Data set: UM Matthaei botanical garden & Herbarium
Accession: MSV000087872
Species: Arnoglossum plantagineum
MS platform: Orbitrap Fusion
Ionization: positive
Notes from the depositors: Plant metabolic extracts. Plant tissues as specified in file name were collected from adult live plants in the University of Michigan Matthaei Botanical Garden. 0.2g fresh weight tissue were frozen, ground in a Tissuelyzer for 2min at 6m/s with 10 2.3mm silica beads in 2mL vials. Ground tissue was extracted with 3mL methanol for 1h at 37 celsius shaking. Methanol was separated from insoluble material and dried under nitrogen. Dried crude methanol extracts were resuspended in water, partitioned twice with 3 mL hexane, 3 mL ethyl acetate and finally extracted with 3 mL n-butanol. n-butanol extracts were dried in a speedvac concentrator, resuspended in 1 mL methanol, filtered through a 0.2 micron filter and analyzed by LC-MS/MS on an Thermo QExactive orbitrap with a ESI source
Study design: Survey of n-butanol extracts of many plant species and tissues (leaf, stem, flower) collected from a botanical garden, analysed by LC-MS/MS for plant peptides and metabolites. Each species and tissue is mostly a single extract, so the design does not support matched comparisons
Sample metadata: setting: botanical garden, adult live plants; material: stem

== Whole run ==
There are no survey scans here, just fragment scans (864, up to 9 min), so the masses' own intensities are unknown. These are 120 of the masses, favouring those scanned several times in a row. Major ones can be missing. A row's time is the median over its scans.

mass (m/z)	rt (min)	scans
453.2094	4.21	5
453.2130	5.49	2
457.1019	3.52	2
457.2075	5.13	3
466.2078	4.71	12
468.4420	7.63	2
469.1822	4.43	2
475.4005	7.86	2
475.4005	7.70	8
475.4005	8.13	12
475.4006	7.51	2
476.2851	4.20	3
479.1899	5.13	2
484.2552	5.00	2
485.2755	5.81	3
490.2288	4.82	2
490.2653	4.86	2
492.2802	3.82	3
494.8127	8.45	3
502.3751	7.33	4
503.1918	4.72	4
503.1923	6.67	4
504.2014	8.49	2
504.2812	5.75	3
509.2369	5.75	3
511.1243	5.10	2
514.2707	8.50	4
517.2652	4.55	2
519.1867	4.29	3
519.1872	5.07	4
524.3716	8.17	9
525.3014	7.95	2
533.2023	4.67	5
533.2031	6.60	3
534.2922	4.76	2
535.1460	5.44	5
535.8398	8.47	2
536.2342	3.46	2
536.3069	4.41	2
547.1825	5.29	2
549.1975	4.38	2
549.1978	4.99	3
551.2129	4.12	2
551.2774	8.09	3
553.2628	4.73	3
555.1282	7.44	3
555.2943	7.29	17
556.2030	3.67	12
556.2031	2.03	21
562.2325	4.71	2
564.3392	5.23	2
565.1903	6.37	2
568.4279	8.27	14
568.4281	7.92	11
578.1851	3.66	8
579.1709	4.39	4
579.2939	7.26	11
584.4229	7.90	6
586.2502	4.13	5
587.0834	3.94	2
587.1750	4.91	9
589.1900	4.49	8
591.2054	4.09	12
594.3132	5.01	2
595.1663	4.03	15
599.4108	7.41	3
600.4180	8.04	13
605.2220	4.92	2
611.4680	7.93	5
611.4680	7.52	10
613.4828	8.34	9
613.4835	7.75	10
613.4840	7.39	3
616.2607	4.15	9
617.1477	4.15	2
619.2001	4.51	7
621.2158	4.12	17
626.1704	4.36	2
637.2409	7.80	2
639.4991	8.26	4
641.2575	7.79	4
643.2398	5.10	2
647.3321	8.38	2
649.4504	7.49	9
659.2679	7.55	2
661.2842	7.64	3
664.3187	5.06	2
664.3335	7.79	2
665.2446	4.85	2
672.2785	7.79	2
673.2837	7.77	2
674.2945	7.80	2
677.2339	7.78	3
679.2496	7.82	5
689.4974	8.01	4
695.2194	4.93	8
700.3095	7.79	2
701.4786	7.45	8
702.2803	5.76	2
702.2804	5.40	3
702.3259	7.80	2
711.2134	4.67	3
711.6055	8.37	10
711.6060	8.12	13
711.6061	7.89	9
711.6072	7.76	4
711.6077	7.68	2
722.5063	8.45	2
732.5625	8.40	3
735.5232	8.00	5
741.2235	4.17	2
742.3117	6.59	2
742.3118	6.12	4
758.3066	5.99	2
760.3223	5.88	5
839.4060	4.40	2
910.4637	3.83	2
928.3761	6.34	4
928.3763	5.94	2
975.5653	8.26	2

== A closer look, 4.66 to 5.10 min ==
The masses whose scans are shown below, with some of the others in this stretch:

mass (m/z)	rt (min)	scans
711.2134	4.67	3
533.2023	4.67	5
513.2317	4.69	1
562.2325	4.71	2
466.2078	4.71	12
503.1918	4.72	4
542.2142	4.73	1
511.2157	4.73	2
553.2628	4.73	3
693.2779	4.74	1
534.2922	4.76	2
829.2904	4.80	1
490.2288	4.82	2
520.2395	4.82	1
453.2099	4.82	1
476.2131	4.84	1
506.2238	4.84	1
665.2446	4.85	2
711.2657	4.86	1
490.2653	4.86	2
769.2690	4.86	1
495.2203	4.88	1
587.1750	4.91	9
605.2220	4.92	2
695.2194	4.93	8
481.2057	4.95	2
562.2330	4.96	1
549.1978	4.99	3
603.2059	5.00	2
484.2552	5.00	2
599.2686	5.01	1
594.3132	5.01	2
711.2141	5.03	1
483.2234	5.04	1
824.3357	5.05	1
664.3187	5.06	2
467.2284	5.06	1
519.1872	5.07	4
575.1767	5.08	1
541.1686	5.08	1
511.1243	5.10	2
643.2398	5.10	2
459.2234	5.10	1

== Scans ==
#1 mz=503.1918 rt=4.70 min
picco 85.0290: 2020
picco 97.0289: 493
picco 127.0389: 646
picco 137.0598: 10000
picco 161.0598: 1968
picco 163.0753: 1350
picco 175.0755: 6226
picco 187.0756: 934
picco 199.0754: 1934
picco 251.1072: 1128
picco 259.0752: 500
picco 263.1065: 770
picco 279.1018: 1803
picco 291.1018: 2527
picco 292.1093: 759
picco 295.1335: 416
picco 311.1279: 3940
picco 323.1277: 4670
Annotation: The ion is C26H31O10+.
Annotated peaks:
85.0290 = C4H5O2+
97.0289 = C5H5O2+
127.0389 = C6H7O3+
137.0598 = C8H9O2+
161.0598 = C10H9O2+
163.0753 = C10H11O2+
175.0755 = C11H11O2+
187.0756 = C12H11O2+
199.0754 = C13H11O2+
251.1072 = C17H15O2+
259.0752 = C18H11O2+
263.1065 = C18H15O2+
279.1018 = C18H15O3+
291.1018 = C19H15O3+
295.1335 = C19H19O3+
311.1279 = C19H19O4+
323.1277 = C20H19O4+

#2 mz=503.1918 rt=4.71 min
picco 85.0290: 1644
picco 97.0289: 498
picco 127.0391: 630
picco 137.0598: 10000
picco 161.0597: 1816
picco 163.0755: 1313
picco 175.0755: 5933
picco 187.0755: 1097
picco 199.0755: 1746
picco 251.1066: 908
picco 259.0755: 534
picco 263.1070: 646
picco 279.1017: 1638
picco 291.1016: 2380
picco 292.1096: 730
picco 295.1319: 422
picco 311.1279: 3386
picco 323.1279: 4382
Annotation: The ion is C26H31O10+.
Annotated peaks:
85.0290 = C4H5O2+
97.0289 = C5H5O2+
127.0391 = C6H7O3+
137.0598 = C8H9O2+
161.0597 = C10H9O2+
163.0755 = C10H11O2+
175.0755 = C11H11O2+
187.0755 = C12H11O2+
199.0755 = C13H11O2+
251.1066 = C17H15O2+
259.0755 = C18H11O2+
263.1070 = C18H15O2+
279.1017 = C18H15O3+
291.1016 = C19H15O3+
295.1319 = C19H19O3+
311.1279 = C19H19O4+
323.1279 = C20H19O4+

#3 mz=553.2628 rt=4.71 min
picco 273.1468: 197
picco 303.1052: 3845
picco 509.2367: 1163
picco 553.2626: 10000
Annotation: Ion formula probably C26H42NaO11+.
Annotated peaks:
273.1468 = C15H22NaO3+
303.1052 = C11H20NaO8+
553.2626 = C26H42NaO11+ precursor

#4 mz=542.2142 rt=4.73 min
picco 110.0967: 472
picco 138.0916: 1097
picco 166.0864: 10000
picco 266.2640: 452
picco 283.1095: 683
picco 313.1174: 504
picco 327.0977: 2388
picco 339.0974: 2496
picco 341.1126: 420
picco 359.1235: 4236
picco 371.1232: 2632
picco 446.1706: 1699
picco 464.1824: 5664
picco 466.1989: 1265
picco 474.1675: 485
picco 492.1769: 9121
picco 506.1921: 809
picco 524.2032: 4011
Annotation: Ion C27H32N3O9+, likely [M+H]+ of C27H31N3O9; structure open.
Annotated peaks:
110.0967 = C7H12N+
138.0916 = C8H12NO+
166.0864 = C9H12NO2+
313.1174 = C17H17N2O4+
327.0977 = C17H15N2O5+
339.0974 = C18H15N2O5+
341.1126 = C18H17N2O5+
359.1235 = C18H19N2O6+
371.1232 = C19H19N2O6+
446.1706 = C25H24N3O5+
464.1824 = C25H26N3O6+ (C2H6O3 lost)
466.1989 = C25H28N3O6+ (C2H4O3 lost)
474.1675 = C26H24N3O6+
492.1769 = C26H26N3O7+
506.1921 = C27H28N3O7+ (2 H2O lost)
524.2032 = C27H30N3O8+ (H2O lost)

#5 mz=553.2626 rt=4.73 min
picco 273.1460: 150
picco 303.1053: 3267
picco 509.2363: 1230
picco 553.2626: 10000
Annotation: Ion formula probably C26H42NaO11+.
Annotated peaks:
273.1460 = C15H22NaO3+
303.1053 = C11H20NaO8+
553.2626 = C26H42NaO11+ precursor

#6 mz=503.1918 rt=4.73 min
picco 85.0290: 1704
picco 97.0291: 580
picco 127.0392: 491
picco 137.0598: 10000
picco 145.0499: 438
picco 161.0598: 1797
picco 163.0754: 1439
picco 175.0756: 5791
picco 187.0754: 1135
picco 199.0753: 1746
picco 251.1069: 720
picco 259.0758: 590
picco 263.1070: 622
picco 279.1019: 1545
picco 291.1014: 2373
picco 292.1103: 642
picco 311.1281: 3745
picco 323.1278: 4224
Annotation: The ion is C26H31O10+.
Annotated peaks:
85.0290 = C4H5O2+
97.0291 = C5H5O2+
127.0392 = C6H7O3+
137.0598 = C8H9O2+
145.0499 = C6H9O4+
161.0598 = C10H9O2+
163.0754 = C10H11O2+
175.0756 = C11H11O2+
187.0754 = C12H11O2+
199.0753 = C13H11O2+
251.1069 = C17H15O2+
259.0758 = C18H11O2+
263.1070 = C18H15O2+
279.1019 = C18H15O3+
291.1014 = C19H15O3+
311.1281 = C19H19O4+
323.1278 = C20H19O4+

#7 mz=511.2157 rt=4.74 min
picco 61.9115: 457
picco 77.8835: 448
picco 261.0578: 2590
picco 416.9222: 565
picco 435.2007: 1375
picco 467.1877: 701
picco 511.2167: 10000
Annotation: Ion formula probably C25H35O11+. This ion alone may not settle the call.

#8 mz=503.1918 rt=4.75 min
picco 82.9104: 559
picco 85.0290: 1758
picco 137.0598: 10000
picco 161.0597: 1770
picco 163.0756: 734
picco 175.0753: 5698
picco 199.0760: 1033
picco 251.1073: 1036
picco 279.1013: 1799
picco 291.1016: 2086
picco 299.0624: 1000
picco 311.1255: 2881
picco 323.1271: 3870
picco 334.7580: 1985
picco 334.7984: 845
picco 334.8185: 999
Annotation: The ion is C26H31O10+.
Annotated peaks:
85.0290 = C4H5O2+
137.0598 = C8H9O2+
161.0597 = C10H9O2+
163.0756 = C10H11O2+
175.0753 = C11H11O2+
199.0760 = C13H11O2+
251.1073 = C17H15O2+
279.1013 = C18H15O3+
291.1016 = C19H15O3+
323.1271 = C20H19O4+

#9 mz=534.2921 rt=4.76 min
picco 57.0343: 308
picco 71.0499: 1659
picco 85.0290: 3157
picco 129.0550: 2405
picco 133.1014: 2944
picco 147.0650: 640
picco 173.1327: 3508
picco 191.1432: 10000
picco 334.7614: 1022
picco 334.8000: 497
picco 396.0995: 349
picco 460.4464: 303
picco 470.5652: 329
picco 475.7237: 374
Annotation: Ion C25H44NO11+, likely [M+NH4]+ of C25H40O11; structure open.
Annotated peaks:
71.0499 = C4H7O+
85.0290 = C4H5O2+
129.0550 = C6H9O3+
133.1014 = C10H13+
147.0650 = C6H11O4+
173.1327 = C13H17+
191.1432 = C13H19O+

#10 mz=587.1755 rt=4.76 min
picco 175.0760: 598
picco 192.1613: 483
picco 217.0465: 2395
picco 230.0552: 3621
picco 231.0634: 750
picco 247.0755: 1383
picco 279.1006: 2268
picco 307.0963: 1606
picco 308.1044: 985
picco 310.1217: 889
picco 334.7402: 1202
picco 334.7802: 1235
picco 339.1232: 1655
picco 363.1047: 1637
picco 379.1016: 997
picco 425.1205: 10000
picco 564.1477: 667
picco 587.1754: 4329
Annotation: Ion C27H32NaO13+, likely [M+Na]+ of C27H32O13; structure open.
Annotated peaks:
175.0760 = C11H11O2+
217.0465 = C10H10NaO4+
230.0552 = C11H11NaO4+•
231.0634 = C11H12NaO4+
247.0755 = C17H11O2+
307.0963 = C19H15O4+
339.1232 = C20H19O5+
363.1047 = C16H20NaO8+
425.1205 = C21H22NaO8+
587.1754 = C27H32NaO13+ precursor

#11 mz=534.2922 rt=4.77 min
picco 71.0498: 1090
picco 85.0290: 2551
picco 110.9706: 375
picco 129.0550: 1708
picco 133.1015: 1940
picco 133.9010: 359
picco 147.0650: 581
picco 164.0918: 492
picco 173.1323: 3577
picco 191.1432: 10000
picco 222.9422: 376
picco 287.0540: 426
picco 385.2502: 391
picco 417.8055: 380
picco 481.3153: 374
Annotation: Ion C25H44NO11+, likely [M+NH4]+ of C25H40O11; structure open.
Annotated peaks:
71.0498 = C4H7O+
85.0290 = C4H5O2+
129.0550 = C6H9O3+
133.1015 = C10H13+
147.0650 = C6H11O4+
164.0918 = C6H14NO4+
173.1323 = C13H17+
191.1432 = C13H19O+
287.0540 = C15H11O6+

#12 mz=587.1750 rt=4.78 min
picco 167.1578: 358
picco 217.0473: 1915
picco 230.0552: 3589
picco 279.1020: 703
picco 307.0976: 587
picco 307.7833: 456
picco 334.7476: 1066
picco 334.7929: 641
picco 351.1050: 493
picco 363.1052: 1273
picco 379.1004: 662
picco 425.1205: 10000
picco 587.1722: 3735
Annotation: Ion C27H32NaO13+, likely [M+Na]+ of C27H32O13; structure open.
Annotated peaks:
217.0473 = C10H10NaO4+
230.0552 = C11H11NaO4+•
279.1020 = C18H15O3+
307.0976 = C19H15O4+
351.1050 = C15H20NaO8+
363.1052 = C16H20NaO8+
379.1004 = C16H20NaO9+
425.1205 = C21H22NaO8+
587.1722 = C27H32NaO13+ precursor

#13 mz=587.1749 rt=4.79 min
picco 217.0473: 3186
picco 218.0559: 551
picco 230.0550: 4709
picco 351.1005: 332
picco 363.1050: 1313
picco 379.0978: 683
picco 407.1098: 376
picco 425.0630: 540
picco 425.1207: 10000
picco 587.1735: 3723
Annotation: Ion C27H32NaO13+, likely [M+Na]+ of C27H32O13; structure open.
Annotated peaks:
217.0473 = C10H10NaO4+
230.0550 = C11H11NaO4+•
363.1050 = C16H20NaO8+
425.1207 = C21H22NaO8+
587.1735 = C27H32NaO13+ precursor

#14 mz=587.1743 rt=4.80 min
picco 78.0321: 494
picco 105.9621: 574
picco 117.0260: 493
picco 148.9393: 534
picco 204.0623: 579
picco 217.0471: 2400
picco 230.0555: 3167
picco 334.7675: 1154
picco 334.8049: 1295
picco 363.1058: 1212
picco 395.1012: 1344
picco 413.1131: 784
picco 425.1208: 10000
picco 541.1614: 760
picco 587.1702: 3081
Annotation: Ion C27H32NaO13+, likely [M+Na]+ of C27H32O13; structure open.
Annotated peaks:
217.0471 = C10H10NaO4+
230.0555 = C11H11NaO4+•
363.1058 = C16H20NaO8+
425.1208 = C21H22NaO8+
587.1702 = C27H32NaO13+ precursor

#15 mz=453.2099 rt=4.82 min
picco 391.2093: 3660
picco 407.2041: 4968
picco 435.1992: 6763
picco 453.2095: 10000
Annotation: Ion C21H34NaO9+, likely [M+Na]+ of C21H34O9; structure open.
Annotated peaks:
391.2093 = C20H32NaO6+ (CH2O3 lost)
407.2041 = C20H32NaO7+ (CH2O2 lost)
435.1992 = C21H32NaO8+ (H2O lost)
453.2095 = C21H34NaO9+ precursor

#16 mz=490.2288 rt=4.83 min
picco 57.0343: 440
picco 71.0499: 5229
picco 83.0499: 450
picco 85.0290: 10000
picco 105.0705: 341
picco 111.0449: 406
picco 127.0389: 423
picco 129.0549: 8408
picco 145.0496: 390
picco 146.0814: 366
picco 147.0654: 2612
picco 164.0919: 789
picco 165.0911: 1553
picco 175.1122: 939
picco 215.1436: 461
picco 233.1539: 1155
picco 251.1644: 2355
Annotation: Tentatively Eugenol rutinoside, C=CCc1ccc(OC2OC(COC3OC(C)C(O)C(O)C3O)C(O)C(O)C2O)c(OC)c1 or a related isomer (C22H32O11, [M+NH4]+).
Possible structures for C22H32O11 [M+NH4]+ (probability):
Eugenol rutinoside, C=CCc1ccc(OC2OC(COC3OC(C)C(O)C(O)C3O)C(O)C(O)C2O)c(OC)c1, p=35%
something else, p=65%
Annotated peaks:
57.0343 = C3H5O+
71.0499 = C4H7O+
83.0499 = C5H7O+
85.0290 = C4H5O2+
111.0449 = C6H7O2+
127.0389 = C6H7O3+
129.0549 = C6H9O3+
147.0654 = C6H11O4+
164.0919 = C6H14NO4+
165.0911 = C10H13O2+
175.1122 = C12H15O+
215.1436 = C15H19O+
233.1539 = C15H21O2+
251.1644 = C15H23O3+

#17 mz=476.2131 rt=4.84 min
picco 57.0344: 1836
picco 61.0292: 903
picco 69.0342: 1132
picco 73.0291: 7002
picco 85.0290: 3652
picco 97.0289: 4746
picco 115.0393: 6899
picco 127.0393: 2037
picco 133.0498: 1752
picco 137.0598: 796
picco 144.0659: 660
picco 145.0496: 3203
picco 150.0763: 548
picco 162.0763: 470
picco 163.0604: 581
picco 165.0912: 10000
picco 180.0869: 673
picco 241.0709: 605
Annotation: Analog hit: a known compound | CC(C)=CCc1cc(OC2OC(COC3OCC(O)(CO)C3O)C(O)C(O)C2O)ccc1O | [M+NH4]+ | delta -14.0157 | -CH2. Formula C21H30O11, [M+NH4]+. The formula is firmer than the structure.
Annotated peaks:
57.0344 = C3H5O+
61.0292 = C2H5O2+
69.0342 = C4H5O+
73.0291 = C3H5O2+
85.0290 = C4H5O2+
97.0289 = C5H5O2+
115.0393 = C5H7O3+
127.0393 = C6H7O3+
133.0498 = C5H9O4+
145.0496 = C6H9O4+
150.0763 = C5H12NO4+
163.0604 = C6H11O5+
165.0912 = C10H13O2+
180.0869 = C6H14NO5+
241.0709 = C11H13O6+

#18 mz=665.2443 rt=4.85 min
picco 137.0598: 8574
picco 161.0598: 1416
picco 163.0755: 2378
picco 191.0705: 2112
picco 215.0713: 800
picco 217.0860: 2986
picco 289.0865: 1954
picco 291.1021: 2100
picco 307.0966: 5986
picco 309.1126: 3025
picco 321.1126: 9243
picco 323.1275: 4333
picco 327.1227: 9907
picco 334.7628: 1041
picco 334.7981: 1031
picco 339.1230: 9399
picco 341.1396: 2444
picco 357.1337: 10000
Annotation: The ion is C32H41O15+.
Annotated peaks:
137.0598 = C8H9O2+
161.0598 = C10H9O2+
163.0755 = C10H11O2+
191.0705 = C11H11O3+
215.0713 = C13H11O3+
217.0860 = C13H13O3+
289.0865 = C19H13O3+
291.1021 = C19H15O3+
307.0966 = C19H15O4+
309.1126 = C19H17O4+
321.1126 = C20H17O4+
323.1275 = C20H19O4+
327.1227 = C19H19O5+
339.1230 = C20H19O5+
341.1396 = C20H21O5+
357.1337 = C20H21O6+

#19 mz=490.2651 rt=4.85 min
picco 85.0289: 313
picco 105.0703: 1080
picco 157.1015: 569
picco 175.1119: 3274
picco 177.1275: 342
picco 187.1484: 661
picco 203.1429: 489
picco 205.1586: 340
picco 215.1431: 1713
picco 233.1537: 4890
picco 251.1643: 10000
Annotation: Ion C23H40NO10+, likely [M+NH4]+ of C23H36O10; structure open.
Annotated peaks:
105.0703 = C8H9+
157.1015 = C12H13+
175.1119 = C12H15O+
187.1484 = C14H19+
203.1429 = C14H19O+
215.1431 = C15H19O+
233.1537 = C15H21O2+
251.1643 = C15H23O3+

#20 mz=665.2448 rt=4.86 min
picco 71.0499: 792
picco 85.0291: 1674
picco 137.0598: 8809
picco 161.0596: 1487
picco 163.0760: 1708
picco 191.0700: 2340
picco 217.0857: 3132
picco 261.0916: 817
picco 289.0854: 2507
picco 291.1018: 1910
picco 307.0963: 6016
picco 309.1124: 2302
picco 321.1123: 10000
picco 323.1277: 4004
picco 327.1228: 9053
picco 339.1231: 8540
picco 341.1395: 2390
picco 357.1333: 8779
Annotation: The ion is C32H41O15+.
Annotated peaks:
71.0499 = C4H7O+
85.0291 = C4H5O2+
137.0598 = C8H9O2+
161.0596 = C10H9O2+
163.0760 = C10H11O2+
191.0700 = C11H11O3+
217.0857 = C13H13O3+
261.0916 = C18H13O2+
289.0854 = C19H13O3+
291.1018 = C19H15O3+
307.0963 = C19H15O4+
309.1124 = C19H17O4+
321.1123 = C20H17O4+
323.1277 = C20H19O4+
327.1228 = C19H19O5+
339.1231 = C20H19O5+
341.1395 = C20H21O5+
357.1333 = C20H21O6+

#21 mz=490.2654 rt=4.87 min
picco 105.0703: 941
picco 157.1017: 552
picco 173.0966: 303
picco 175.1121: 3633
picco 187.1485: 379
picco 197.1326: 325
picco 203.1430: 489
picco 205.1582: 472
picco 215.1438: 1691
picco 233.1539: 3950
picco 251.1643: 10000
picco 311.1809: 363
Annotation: Ion C23H40NO10+, likely [M+NH4]+ of C23H36O10; structure open.
Annotated peaks:
105.0703 = C8H9+
157.1017 = C12H13+
175.1121 = C12H15O+
203.1430 = C14H19O+
205.1582 = C14H21O+
215.1438 = C15H19O+
233.1539 = C15H21O2+
251.1643 = C15H23O3+

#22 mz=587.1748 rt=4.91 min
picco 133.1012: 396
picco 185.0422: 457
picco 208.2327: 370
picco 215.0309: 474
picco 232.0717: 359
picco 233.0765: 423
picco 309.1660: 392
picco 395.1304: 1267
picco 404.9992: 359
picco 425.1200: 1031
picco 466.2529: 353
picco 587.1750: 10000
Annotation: Ion formula probably C27H32NaO13+.
Possible structures for C27H32O13 [M+Na]+ (probability):
Cascaroside D, Cc1cc(O)c2c(c1)C(C1OC(CO)C(O)C(O)C1O)c1cccc(OC3OC(CO)C(O)C(O)C3O)c1C2=O, p=20%
something else, p=80%
Annotated peaks:
133.1012 = C10H13+
185.0422 = C6H10NaO5+
215.0309 = C10H8NaO4+
232.0717 = C11H13NaO4+•
309.1660 = C15H26NaO5+
395.1304 = C17H24NaO9+
425.1200 = C21H22NaO8+
587.1750 = C27H32NaO13+ precursor

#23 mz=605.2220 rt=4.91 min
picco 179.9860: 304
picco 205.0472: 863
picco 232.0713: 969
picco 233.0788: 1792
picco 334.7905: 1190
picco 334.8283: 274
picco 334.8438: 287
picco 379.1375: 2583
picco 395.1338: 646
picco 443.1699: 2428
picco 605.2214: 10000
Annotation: Tentatively COc1cc(C=CCO)cc(OC)c1OC(C)C(O)c1cc(OC)c(OC2OC(CO)C(O)C(O)C2O)c(OC)c1 or a related isomer (C28H38O13, [M+Na]+).
Possible structures for C28H38O13 [M+Na]+ (probability):
COc1cc(C=CCO)cc(OC)c1OC(C)C(O)c1cc(OC)c(OC2OC(CO)C(O)C(O)C2O)c(OC)c1, p=21%
something else, p=79%
Annotated peaks:
205.0472 = C9H10NaO4+
232.0713 = C11H13NaO4+•
233.0788 = C11H14NaO4+
395.1338 = C19H23O9+
605.2214 = C28H38NaO13+ precursor

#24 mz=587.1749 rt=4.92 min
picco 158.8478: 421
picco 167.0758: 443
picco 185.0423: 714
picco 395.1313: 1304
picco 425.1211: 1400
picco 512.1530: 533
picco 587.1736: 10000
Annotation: Ion formula probably C27H32NaO13+.
Possible structures for C27H32O13 [M+Na]+ (probability):
Cascaroside D, Cc1cc(O)c2c(c1)C(C1OC(CO)C(O)C(O)C1O)c1cccc(OC3OC(CO)C(O)C(O)C3O)c1C2=O, p=20%
something else, p=80%
Annotated peaks:
185.0423 = C6H10NaO5+
395.1313 = C17H24NaO9+
425.1211 = C21H22NaO8+
587.1736 = C27H32NaO13+ precursor

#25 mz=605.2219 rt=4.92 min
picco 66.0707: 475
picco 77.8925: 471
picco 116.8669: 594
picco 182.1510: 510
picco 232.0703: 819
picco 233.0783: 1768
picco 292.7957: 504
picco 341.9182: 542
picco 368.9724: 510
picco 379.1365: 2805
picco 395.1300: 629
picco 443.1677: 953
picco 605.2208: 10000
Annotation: Ion C28H38NaO13+, likely [M+Na]+ of C28H38O13; structure open.
Possible structures for C28H38O13 [M+Na]+ (probability):
COc1cc(C=CCO)cc(OC)c1OC(C)C(O)c1cc(OC)c(OC2OC(CO)C(O)C(O)C2O)c(OC)c1, p=20%
something else, p=80%
Annotated peaks:
232.0703 = C11H13NaO4+•
233.0783 = C11H14NaO4+
379.1365 = C17H24NaO8+
395.1300 = C17H24NaO9+
443.1677 = C22H28NaO8+
605.2208 = C28H38NaO13+ precursor

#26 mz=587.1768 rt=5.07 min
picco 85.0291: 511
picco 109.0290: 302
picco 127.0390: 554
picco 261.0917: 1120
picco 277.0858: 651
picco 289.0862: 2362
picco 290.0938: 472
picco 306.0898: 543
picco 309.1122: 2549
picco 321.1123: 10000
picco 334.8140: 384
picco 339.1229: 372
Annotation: The ion is C29H31O13+.
Annotated peaks:
85.0291 = C4H5O2+
127.0390 = C6H7O3+
261.0917 = C18H13O2+
277.0858 = C18H13O3+
289.0862 = C19H13O3+
309.1122 = C19H17O4+
321.1123 = C20H17O4+

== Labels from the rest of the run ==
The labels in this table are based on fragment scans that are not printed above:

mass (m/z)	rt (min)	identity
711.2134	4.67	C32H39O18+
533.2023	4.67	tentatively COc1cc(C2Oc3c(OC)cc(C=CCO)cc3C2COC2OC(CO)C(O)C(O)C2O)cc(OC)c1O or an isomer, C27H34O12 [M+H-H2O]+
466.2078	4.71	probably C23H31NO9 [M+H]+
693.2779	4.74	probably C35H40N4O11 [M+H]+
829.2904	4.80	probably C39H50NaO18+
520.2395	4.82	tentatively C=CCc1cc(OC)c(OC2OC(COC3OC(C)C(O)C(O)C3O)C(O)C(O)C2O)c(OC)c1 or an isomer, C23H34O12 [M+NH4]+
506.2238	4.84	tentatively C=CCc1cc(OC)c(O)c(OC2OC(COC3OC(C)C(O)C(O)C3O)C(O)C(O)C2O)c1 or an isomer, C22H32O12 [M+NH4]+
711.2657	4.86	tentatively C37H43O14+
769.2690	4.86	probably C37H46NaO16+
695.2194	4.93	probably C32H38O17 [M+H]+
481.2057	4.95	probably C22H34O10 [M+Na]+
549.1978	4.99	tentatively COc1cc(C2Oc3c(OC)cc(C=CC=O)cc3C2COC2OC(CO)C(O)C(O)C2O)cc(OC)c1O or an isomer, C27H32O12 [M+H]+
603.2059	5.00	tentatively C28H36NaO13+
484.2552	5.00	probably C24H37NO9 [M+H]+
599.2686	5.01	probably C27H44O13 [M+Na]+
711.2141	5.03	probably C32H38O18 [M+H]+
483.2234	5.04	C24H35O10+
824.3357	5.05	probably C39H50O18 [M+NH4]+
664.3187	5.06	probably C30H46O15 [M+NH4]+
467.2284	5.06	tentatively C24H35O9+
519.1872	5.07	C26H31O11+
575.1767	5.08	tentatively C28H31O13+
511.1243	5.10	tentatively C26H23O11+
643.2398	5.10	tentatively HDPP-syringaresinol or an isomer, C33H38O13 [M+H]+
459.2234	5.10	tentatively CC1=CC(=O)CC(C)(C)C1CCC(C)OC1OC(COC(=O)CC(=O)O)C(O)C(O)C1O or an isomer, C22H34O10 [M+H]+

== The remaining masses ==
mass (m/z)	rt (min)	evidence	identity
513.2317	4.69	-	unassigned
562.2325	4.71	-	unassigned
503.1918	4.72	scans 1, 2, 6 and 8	C26H31O10+
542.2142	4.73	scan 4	probably C27H31N3O9 [M+H]+
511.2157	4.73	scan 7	tentatively C25H35O11+
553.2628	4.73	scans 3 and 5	tentatively C26H42NaO11+
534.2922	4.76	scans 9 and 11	probably C25H40O11 [M+NH4]+
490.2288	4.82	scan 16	tentatively Eugenol rutinoside or an isomer, C22H32O11 [M+NH4]+
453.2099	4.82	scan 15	probably C21H34O9 [M+Na]+
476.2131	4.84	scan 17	probably C21H30O11 [M+NH4]+
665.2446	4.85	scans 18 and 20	C32H41O15+
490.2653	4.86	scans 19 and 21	probably C23H36O10 [M+NH4]+
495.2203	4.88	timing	probably [M+Na]+ of the molecule that gives 490.2653 (C23H36O10)
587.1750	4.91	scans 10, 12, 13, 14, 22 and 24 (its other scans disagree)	probably C27H32O13 [M+Na]+
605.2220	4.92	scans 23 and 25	tentatively COc1cc(C=CCO)cc(OC)c1OC(C)C(O)c1cc(OC)c(OC2OC(CO)C(O)C(O)C2O)c(OC)c1 or an isomer, C28H38O13 [M+Na]+
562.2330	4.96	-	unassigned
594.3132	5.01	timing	probably [M+NH4]+ of the molecule that gives 599.2686 (C27H44O13)
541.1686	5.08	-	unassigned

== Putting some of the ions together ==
- At 4.86 min, 2 masses probably come from one molecule, C23H36O10: 490.2653 [M+NH4]+ and 495.2203 [M+Na]+.
- At 5.01 min, 2 masses probably come from one molecule, C27H44O13: 599.2686 [M+Na]+ and 594.3132 [M+NH4]+.